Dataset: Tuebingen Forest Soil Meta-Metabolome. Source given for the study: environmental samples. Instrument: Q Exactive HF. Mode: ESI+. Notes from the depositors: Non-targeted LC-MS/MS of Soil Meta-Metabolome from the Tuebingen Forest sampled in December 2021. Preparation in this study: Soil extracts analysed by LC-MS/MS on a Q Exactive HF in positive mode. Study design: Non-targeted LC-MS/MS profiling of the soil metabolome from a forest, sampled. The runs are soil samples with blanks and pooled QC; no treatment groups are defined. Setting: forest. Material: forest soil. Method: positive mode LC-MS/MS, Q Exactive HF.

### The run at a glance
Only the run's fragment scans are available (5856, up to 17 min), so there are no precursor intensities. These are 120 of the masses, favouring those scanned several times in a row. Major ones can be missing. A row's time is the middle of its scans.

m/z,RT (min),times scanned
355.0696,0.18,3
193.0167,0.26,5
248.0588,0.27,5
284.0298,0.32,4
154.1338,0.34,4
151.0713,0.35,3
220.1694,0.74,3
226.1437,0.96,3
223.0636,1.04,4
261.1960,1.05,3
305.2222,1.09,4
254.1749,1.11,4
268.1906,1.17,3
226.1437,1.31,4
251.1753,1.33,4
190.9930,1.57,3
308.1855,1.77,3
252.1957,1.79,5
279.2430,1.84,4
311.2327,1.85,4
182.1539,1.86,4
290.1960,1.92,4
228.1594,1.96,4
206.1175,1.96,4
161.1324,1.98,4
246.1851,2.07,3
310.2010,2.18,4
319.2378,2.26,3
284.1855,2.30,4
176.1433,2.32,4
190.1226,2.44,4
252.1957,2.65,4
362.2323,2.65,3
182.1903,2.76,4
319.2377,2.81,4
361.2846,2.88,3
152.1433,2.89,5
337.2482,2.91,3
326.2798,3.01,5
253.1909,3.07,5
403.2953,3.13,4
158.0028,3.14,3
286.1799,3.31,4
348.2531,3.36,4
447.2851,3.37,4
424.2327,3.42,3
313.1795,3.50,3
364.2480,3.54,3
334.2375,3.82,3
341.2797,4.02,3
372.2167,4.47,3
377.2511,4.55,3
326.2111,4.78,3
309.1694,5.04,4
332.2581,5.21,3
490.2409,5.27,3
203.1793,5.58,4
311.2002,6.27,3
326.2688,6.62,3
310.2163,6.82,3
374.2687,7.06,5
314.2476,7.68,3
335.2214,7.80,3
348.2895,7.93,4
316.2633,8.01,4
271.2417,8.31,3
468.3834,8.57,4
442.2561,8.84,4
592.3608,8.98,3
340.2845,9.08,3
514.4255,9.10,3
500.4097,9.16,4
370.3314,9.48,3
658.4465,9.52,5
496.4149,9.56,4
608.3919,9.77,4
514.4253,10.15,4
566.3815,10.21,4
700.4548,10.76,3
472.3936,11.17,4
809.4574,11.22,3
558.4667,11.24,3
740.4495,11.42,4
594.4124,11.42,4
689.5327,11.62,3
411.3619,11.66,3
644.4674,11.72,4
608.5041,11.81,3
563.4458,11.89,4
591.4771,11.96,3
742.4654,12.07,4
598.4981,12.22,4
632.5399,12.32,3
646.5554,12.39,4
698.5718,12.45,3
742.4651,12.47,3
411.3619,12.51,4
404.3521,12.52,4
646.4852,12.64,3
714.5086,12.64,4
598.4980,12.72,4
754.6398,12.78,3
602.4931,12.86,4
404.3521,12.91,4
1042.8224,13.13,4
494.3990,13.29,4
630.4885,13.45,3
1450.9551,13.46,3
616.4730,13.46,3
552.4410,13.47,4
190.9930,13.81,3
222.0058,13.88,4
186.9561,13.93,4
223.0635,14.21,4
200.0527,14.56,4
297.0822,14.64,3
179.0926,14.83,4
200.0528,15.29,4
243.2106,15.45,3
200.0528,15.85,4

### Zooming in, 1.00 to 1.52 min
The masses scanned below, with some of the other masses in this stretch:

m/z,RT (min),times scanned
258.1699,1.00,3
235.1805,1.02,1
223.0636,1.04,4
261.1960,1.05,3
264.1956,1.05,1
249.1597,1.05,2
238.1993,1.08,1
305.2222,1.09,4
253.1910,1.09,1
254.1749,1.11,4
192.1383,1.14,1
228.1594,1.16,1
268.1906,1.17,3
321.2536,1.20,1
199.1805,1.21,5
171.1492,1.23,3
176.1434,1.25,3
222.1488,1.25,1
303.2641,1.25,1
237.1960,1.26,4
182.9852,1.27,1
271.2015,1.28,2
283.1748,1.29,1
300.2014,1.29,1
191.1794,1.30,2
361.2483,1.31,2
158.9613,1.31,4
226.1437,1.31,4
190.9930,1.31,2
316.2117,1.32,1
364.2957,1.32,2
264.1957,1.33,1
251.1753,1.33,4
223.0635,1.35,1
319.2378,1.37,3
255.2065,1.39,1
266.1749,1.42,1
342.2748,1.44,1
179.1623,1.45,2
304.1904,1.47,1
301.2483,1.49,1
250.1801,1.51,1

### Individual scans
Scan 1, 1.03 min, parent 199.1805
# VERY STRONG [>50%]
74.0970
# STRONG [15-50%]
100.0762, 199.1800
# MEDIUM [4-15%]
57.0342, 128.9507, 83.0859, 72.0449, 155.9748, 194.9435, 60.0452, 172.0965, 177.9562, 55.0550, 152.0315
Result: Ion C11H23N2O+, likely [M+H]+ of C11H22N2O; structure open. Likely class: Organic carbonic acids and derivatives.
Assigned peaks:
  199.1800 = C11H23N2O+ (precursor)
  100.0762 = C5H10NO+ loss of C6H13N
  83.0859 = C6H11+
  74.0970 = C4H12N+
  72.0449 = C3H6NO+
  60.0452 = C2H6NO+
  57.0342 = C3H5O+
  55.0550 = C4H7+
Structure candidates for C11H22N2O [M+H]+, most likely first:
  0.45 3-cyclohexyl-1,1-diethylurea, CCN(CC)C(=O)NC1CCCCC1
  0.55 not listed

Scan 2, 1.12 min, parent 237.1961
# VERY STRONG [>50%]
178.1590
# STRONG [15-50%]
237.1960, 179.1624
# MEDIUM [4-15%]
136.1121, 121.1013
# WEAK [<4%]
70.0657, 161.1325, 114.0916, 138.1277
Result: Ion C14H25N2O+, likely [M+H]+ of C14H24N2O; structure open.
Assigned peaks:
  237.1960 = C14H25N2O+ (precursor)
  178.1590 = C12H20N+ loss of C2H5NO
  136.1121 = C9H14N+
Structure candidates for C14H24N2O [M+H]+, most likely first:
  0.11 CC(=O)NC1(C)CCC2CC1C(C)=NC2(C)C
  0.89 not listed

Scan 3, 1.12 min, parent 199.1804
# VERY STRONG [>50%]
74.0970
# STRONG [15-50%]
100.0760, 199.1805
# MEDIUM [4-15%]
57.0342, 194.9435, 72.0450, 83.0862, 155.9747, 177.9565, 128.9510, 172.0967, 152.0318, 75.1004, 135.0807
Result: Ion C11H23N2O+, likely [M+H]+ of C11H22N2O; structure open. Likely class: Organic carbonic acids and derivatives.
Assigned peaks:
  199.1805 = C11H23N2O+ (precursor)
  100.0760 = C5H10NO+ loss of C6H13N
  83.0862 = C6H11+
  74.0970 = C4H12N+
  72.0450 = C3H6NO+
  57.0342 = C3H5O+
Structure candidates for C11H22N2O [M+H]+, most likely first:
  0.45 3-cyclohexyl-1,1-diethylurea, CCN(CC)C(=O)NC1CCCCC1
  0.55 not listed

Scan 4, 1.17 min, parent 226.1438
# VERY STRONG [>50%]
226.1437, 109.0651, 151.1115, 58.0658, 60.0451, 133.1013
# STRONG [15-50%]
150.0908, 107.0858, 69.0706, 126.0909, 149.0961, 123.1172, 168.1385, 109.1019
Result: Ion formula probably C12H20NO3+.
Assigned peaks:
  226.1437 = C12H20NO3+ (precursor)
  168.1385 = C10H18NO+ loss of C2H2O2
  151.1115 = C10H15O+ loss of C2H5NO2
  150.0908 = C9H12NO+ loss of C3H8O2
  149.0961 = C10H13O+ loss of C2H7NO2
  126.0909 = C7H12NO+
  109.1019 = C8H13+
  109.0651 = C7H9O+
  107.0858 = C8H11+
  69.0706 = C5H9+
  60.0451 = C2H6NO+
  58.0658 = C3H8N+

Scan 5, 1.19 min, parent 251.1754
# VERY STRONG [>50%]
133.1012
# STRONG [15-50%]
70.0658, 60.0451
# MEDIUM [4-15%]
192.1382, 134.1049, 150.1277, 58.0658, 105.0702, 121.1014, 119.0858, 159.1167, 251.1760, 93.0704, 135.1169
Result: Ion C14H23N2O2+, likely [M+H]+ of C14H22N2O2; structure open.
Assigned peaks:
  251.1760 = C14H23N2O2+ (precursor)
  192.1382 = C12H18NO+ loss of C2H5NO
  150.1277 = C10H16N+
  119.0858 = C9H11+
  105.0702 = C8H9+
  93.0704 = C7H9+
  70.0658 = C4H8N+
  60.0451 = C2H6NO+
  58.0658 = C3H8N+
Structure candidates for C14H22N2O2 [M+H]+, most likely first:
  0.06 N-(6-acetamidocyclodeca-3,8-dien-1-yl)acetamide, CC(=O)NC1CC=CCC(NC(C)=O)CC=CC1
  0.05 N-(3-acetamido-1-adamantyl)acetamide, CC(=O)NC12CC3CC(C1)CC(NC(C)=O)(C3)C2
  0.89 not listed

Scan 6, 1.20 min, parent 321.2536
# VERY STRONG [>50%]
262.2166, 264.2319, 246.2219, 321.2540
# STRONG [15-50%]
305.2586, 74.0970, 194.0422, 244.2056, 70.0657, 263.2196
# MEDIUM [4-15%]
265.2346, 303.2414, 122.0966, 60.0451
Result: Ion formula probably C19H33N2O2+.
Assigned peaks:
  321.2540 = C19H33N2O2+ (precursor)
  264.2319 = C17H30NO+ loss of C2H3NO
  262.2166 = C17H28NO+ loss of C2H5NO
  246.2219 = C17H28N+ loss of C2H5NO2
  244.2056 = C17H26N+ loss of C2H7NO2
  122.0966 = C8H12N+
  74.0970 = C4H12N+
  70.0657 = C4H8N+
  60.0451 = C2H6NO+

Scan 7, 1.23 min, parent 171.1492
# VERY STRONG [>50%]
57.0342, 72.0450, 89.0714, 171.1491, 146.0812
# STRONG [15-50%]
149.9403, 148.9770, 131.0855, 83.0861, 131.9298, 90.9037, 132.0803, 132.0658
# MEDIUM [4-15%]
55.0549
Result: Ion C9H19N2O+, likely [M+H]+ of C9H18N2O; structure open.
Assigned peaks:
  171.1491 = C9H19N2O+ (precursor)
  89.0714 = C3H9N2O+ loss of C6H10
  83.0861 = C6H11+ loss of C3H8N2O
  72.0450 = C3H6NO+ loss of C6H13N
  57.0342 = C3H5O+
  55.0549 = C4H7+

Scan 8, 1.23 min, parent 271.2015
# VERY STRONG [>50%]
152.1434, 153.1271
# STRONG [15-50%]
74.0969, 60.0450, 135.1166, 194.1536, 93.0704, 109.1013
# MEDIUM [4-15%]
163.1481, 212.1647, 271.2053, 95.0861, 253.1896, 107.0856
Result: Composition C14H27N2O3+; not identified further. This ion alone may not settle the call.
Assigned peaks:
  212.1647 = C12H22NO2+ loss of C2H5NO
  194.1536 = C12H20NO+ loss of C2H7NO2
  163.1481 = C12H19+
  153.1271 = C10H17O+
  152.1434 = C10H18N+
  109.1013 = C8H13+
  107.0856 = C8H11+
  95.0861 = C7H11+
  93.0704 = C7H9+
  74.0969 = C4H12N+
  60.0450 = C2H6NO+

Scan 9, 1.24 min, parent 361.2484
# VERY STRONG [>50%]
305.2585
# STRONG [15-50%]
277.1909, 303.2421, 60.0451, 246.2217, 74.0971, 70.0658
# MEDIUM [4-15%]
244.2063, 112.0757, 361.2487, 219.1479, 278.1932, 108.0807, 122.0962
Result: Ion formula probably C21H33N2O3+.
Assigned peaks:
  361.2487 = C21H33N2O3+ (precursor)
  305.2585 = C19H33N2O+ loss of C2O2
  277.1909 = C16H25N2O2+ loss of C5H8O
  246.2217 = C17H28N+
  244.2063 = C17H26N+
  122.0962 = C8H12N+
  112.0757 = C6H10NO+
  108.0807 = C7H10N+
  74.0971 = C4H12N+
  70.0658 = C4H8N+
  60.0451 = C2H6NO+

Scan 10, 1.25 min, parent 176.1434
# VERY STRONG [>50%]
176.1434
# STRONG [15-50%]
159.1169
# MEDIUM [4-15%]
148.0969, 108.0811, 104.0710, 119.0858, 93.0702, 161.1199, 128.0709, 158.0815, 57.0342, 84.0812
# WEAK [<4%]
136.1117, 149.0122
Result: Composition C12H18N+; not identified further. This scan alone may not settle the call.
Assigned peaks:
  176.1434 = C12H18N+ (precursor)
  136.1117 = C9H14N+ loss of C3H4
  119.0858 = C9H11+ loss of C3H7N
  108.0811 = C7H10N+ loss of C5H8
  93.0702 = C7H9+ loss of C5H9N
  84.0812 = C5H10N+ loss of C7H8

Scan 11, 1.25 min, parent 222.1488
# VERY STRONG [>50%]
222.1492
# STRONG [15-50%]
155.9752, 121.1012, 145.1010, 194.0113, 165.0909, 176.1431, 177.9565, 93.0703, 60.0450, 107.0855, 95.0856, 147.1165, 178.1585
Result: Ion formula probably C13H20NO2+. The call may need more than this one scan.
Assigned peaks:
  222.1492 = C13H20NO2+ (precursor)
  178.1585 = C12H20N+ loss of CO2
  176.1431 = C12H18N+ loss of CH2O2
  165.0909 = C10H13O2+ loss of C3H7N
  107.0855 = C8H11+
  95.0856 = C7H11+
  93.0703 = C7H9+
  60.0450 = C2H6NO+

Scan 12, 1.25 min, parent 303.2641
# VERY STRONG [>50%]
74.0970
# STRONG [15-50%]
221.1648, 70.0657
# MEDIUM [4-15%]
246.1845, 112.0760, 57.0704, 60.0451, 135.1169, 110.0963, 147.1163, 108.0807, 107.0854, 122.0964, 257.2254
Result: Unknown.

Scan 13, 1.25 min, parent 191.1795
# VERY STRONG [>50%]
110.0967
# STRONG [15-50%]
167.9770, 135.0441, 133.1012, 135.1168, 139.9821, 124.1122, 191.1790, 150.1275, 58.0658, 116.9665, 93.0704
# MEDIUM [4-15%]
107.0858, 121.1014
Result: Ion formula probably C14H23+. This scan alone may not settle the call. Much of the strong signal is not assigned to this ion.

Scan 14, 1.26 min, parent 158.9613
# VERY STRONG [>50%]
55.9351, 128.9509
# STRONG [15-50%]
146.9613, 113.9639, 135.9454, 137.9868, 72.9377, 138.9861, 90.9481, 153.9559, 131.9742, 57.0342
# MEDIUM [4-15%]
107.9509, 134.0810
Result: Reads as salt cluster ion.

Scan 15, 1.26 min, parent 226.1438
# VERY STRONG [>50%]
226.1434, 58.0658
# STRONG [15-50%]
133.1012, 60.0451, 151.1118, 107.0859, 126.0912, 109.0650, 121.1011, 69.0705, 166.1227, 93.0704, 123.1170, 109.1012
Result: Ion formula probably C12H20NO3+.
Assigned peaks:
  226.1434 = C12H20NO3+ (precursor)
  166.1227 = C10H16NO+ loss of C2H4O2
  151.1118 = C10H15O+ loss of C2H5NO2
  126.0912 = C7H12NO+
  109.1012 = C8H13+
  109.0650 = C7H9O+
  107.0859 = C8H11+
  93.0704 = C7H9+
  69.0705 = C5H9+
  60.0451 = C2H6NO+
  58.0658 = C3H8N+

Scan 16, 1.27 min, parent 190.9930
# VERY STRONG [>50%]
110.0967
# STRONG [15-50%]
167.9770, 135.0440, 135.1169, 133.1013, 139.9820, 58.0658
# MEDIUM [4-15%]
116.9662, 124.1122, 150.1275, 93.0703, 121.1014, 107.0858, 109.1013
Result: Reads as inorganic or metal-containing ion.

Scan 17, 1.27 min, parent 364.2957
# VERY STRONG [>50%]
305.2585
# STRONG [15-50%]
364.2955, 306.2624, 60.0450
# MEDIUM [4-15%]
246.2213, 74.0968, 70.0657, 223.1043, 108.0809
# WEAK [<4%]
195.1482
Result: Candidate ion formulas, none certain: C21H38N3O2+ 0.52. The first would be C21H37N3O2 as [M+H]+. Assuming C21H38N3O2+: assigned product ions: 305.2585 C19H33N2O+, 246.2213 C17H28N+, 108.0809 C7H10N+, 74.0968 C4H12N+, 70.0657 C4H8N+, 60.0450 C2H6NO+.

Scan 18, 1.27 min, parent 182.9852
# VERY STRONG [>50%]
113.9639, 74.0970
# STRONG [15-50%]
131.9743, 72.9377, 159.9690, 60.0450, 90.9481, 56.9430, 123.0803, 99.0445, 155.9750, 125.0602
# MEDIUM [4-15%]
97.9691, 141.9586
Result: Reads as inorganic or metal-containing ion.

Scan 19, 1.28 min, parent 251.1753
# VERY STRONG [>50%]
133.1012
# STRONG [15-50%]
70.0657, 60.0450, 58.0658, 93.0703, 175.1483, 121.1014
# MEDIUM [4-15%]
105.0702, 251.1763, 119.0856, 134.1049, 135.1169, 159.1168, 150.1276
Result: Ion C14H23N2O2+, likely [M+H]+ of C14H22N2O2; structure open.
Assigned peaks:
  251.1763 = C14H23N2O2+ (precursor)
  175.1483 = C13H19+ loss of CH4N2O2
  150.1276 = C10H16N+
  119.0856 = C9H11+
  105.0702 = C8H9+
  93.0703 = C7H9+
  70.0657 = C4H8N+
  60.0450 = C2H6NO+
  58.0658 = C3H8N+
Structure candidates for C14H22N2O2 [M+H]+, most likely first:
  0.06 N-(6-acetamidocyclodeca-3,8-dien-1-yl)acetamide, CC(=O)NC1CC=CCC(NC(C)=O)CC=CC1
  0.05 N-(3-acetamido-1-adamantyl)acetamide, CC(=O)NC12CC3CC(C1)CC(NC(C)=O)(C3)C2
  0.89 not listed

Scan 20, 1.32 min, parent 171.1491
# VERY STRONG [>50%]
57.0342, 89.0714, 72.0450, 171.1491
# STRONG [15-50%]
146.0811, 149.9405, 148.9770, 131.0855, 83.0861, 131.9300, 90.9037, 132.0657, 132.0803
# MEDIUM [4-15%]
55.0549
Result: Ion C9H19N2O+, likely [M+H]+ of C9H18N2O; structure open.
Assigned peaks:
  171.1491 = C9H19N2O+ (precursor)
  89.0714 = C3H9N2O+ loss of C6H10
  83.0861 = C6H11+ loss of C3H8N2O
  72.0450 = C3H6NO+ loss of C6H13N
  57.0342 = C3H5O+
  55.0549 = C4H7+

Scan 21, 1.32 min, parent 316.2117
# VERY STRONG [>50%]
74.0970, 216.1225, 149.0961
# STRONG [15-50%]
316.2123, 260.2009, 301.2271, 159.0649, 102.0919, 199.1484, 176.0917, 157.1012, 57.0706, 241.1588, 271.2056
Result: Ion formula probably C16H30NO5+.
Assigned peaks:
  316.2123 = C16H30NO5+ (precursor)
  216.1225 = C10H18NO4+
  199.1484 = C15H19+
  176.0917 = C7H14NO4+
  159.0649 = C7H11O4+
  149.0961 = C10H13O+
  102.0919 = C5H12NO+
  74.0970 = C4H12N+
  57.0706 = C4H9+
Structure candidates for C16H29NO5 [M+H]+, most likely first:
  0.38 COC(=O)CCC(=O)OCCN1C(C)(C)CC(O)CC1(C)C
  0.62 not listed

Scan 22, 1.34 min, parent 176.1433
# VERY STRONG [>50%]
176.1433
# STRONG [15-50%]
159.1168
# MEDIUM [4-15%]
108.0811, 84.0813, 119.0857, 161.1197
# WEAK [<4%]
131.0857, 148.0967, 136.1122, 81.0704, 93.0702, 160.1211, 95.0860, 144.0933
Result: Composition C12H18N+; not identified further.
Assigned peaks:
  176.1433 = C12H18N+ (precursor)
  136.1122 = C9H14N+ loss of C3H4
  119.0857 = C9H11+ loss of C3H7N
  108.0811 = C7H10N+ loss of C5H8
  95.0860 = C7H11+ loss of C5H7N
  93.0702 = C7H9+ loss of C5H9N
  84.0813 = C5H10N+ loss of C7H8
  81.0704 = C6H9+ loss of C6H9N

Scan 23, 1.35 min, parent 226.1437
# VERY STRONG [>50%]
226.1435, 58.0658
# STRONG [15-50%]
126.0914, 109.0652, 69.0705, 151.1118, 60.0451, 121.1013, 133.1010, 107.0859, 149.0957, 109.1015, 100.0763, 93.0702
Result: Composition C12H20NO3+; not identified further.
Assigned peaks:
  226.1435 = C12H20NO3+ (precursor)
  151.1118 = C10H15O+ loss of C2H5NO2
  149.0957 = C10H13O+ loss of C2H7NO2
  126.0914 = C7H12NO+
  109.1015 = C8H13+
  109.0652 = C7H9O+
  107.0859 = C8H11+
  100.0763 = C5H10NO+
  93.0702 = C7H9+
  69.0705 = C5H9+
  60.0451 = C2H6NO+
  58.0658 = C3H8N+

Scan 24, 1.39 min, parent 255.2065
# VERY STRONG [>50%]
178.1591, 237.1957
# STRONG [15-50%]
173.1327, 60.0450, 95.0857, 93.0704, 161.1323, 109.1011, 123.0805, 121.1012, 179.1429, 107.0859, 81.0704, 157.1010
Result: Composition C14H27N2O2+; not identified further. This ion alone may not settle the call.
Assigned peaks:
  237.1957 = C14H25N2O+ loss of H2O
  179.1429 = C12H19O+ loss of C2H8N2O
  178.1591 = C12H20N+ loss of C2H7NO2
  123.0805 = C8H11O+
  109.1011 = C8H13+
  107.0859 = C8H11+
  95.0857 = C7H11+
  93.0704 = C7H9+
  81.0704 = C6H9+
  60.0450 = C2H6NO+

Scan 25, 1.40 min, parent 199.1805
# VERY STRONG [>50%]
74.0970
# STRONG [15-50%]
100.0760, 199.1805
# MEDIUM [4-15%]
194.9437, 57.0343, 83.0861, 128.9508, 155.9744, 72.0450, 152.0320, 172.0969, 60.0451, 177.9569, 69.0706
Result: Ion C11H23N2O+, likely [M+H]+ of C11H22N2O; structure open. Likely class: Organic carbonic acids and derivatives.
Assigned peaks:
  199.1805 = C11H23N2O+ (precursor)
  100.0760 = C5H10NO+ loss of C6H13N
  83.0861 = C6H11+
  74.0970 = C4H12N+
  72.0450 = C3H6NO+
  69.0706 = C5H9+
  60.0451 = C2H6NO+
  57.0343 = C3H5O+
Structure candidates for C11H22N2O [M+H]+, most likely first:
  0.45 3-cyclohexyl-1,1-diethylurea, CCN(CC)C(=O)NC1CCCCC1
  0.55 not listed

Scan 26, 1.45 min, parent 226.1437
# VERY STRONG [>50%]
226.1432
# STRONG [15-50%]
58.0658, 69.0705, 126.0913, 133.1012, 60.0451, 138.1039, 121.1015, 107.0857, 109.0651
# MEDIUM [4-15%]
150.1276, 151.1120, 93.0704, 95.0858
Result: Composition C12H20NO3+; not identified further.
Assigned peaks:
  226.1432 = C12H20NO3+ (precursor)
  151.1120 = C10H15O+ loss of C2H5NO2
  150.1276 = C10H16N+ loss of C2H4O3
  126.0913 = C7H12NO+
  109.0651 = C7H9O+
  107.0857 = C8H11+
  95.0858 = C7H11+
  93.0704 = C7H9+
  69.0705 = C5H9+
  60.0451 = C2H6NO+
  58.0658 = C3H8N+

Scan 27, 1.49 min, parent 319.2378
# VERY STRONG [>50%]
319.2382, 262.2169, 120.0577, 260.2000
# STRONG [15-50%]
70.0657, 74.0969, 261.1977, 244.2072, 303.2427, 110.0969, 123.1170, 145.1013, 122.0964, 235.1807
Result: Composition C19H31N2O2+; not identified further.
Assigned peaks:
  319.2382 = C19H31N2O2+ (precursor)
  262.2169 = C17H28NO+ loss of C2H3NO
  244.2072 = C17H26N+ loss of C2H5NO2
  235.1807 = C14H23N2O+ loss of C5H8O
  122.0964 = C8H12N+
  120.0577 = C8H8O+•
  110.0969 = C7H12N+
  74.0969 = C4H12N+
  70.0657 = C4H8N+

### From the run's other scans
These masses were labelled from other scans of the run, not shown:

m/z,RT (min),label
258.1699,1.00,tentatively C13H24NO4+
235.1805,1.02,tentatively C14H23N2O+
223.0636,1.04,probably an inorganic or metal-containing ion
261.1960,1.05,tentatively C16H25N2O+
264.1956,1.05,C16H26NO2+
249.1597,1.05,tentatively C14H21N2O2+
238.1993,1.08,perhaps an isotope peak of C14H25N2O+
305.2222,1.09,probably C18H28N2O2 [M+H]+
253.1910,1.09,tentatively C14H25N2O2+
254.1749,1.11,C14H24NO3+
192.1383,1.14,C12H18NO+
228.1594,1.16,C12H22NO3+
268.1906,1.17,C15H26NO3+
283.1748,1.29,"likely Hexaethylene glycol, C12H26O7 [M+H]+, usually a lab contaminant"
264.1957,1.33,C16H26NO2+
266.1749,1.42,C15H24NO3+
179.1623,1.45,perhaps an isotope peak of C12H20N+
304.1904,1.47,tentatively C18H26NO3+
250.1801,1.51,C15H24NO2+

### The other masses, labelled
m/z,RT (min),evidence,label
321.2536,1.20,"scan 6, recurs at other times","tentatively C19H33N2O2+ (perhaps background, or a peak's tail)"
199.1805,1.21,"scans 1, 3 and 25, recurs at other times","probably C11H22N2O [M+H]+ (perhaps background, or a peak's tail)"
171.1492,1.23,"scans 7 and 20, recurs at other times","probably C9H18N2O [M+H]+ (perhaps background, or a peak's tail)"
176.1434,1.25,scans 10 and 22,probably C12H18N+
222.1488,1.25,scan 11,tentatively C13H20NO2+
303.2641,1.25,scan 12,unknown
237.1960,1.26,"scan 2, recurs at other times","probably C14H24N2O [M+H]+ (perhaps background, or a peak's tail)"
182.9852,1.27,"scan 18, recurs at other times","probably an inorganic or metal-containing ion (perhaps background, or a peak's tail)"
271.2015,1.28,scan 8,probably C14H27N2O3+
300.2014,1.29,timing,"probably [M+NH4]+ of the molecule that gives 283.1748 (likely Hexaethylene glycol), usually a lab contaminant"
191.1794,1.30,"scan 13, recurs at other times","tentatively C14H23+ (the spectrum may be mixed) (perhaps background, or a peak's tail)"
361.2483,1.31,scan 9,tentatively C21H33N2O3+
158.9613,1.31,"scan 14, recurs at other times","probably a salt cluster ion (perhaps background, or a peak's tail)"
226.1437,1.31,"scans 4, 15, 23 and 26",tentatively C12H20NO3+
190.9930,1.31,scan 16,probably an inorganic or metal-containing ion
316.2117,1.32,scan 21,tentatively C16H30NO5+
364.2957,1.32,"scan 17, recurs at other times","unknown (perhaps background, or a peak's tail)"
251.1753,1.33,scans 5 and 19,probably C14H22N2O2 [M+H]+
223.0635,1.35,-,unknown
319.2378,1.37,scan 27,C19H31N2O2+
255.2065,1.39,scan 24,probably C14H27N2O2+
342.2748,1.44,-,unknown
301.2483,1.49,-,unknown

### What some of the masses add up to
- At 1.29 min, 2 masses probably come from one molecule, likely Hexaethylene glycol (C12H26O7), usually a lab contaminant: 283.1748 [M+H]+ and 300.2014 [M+NH4]+.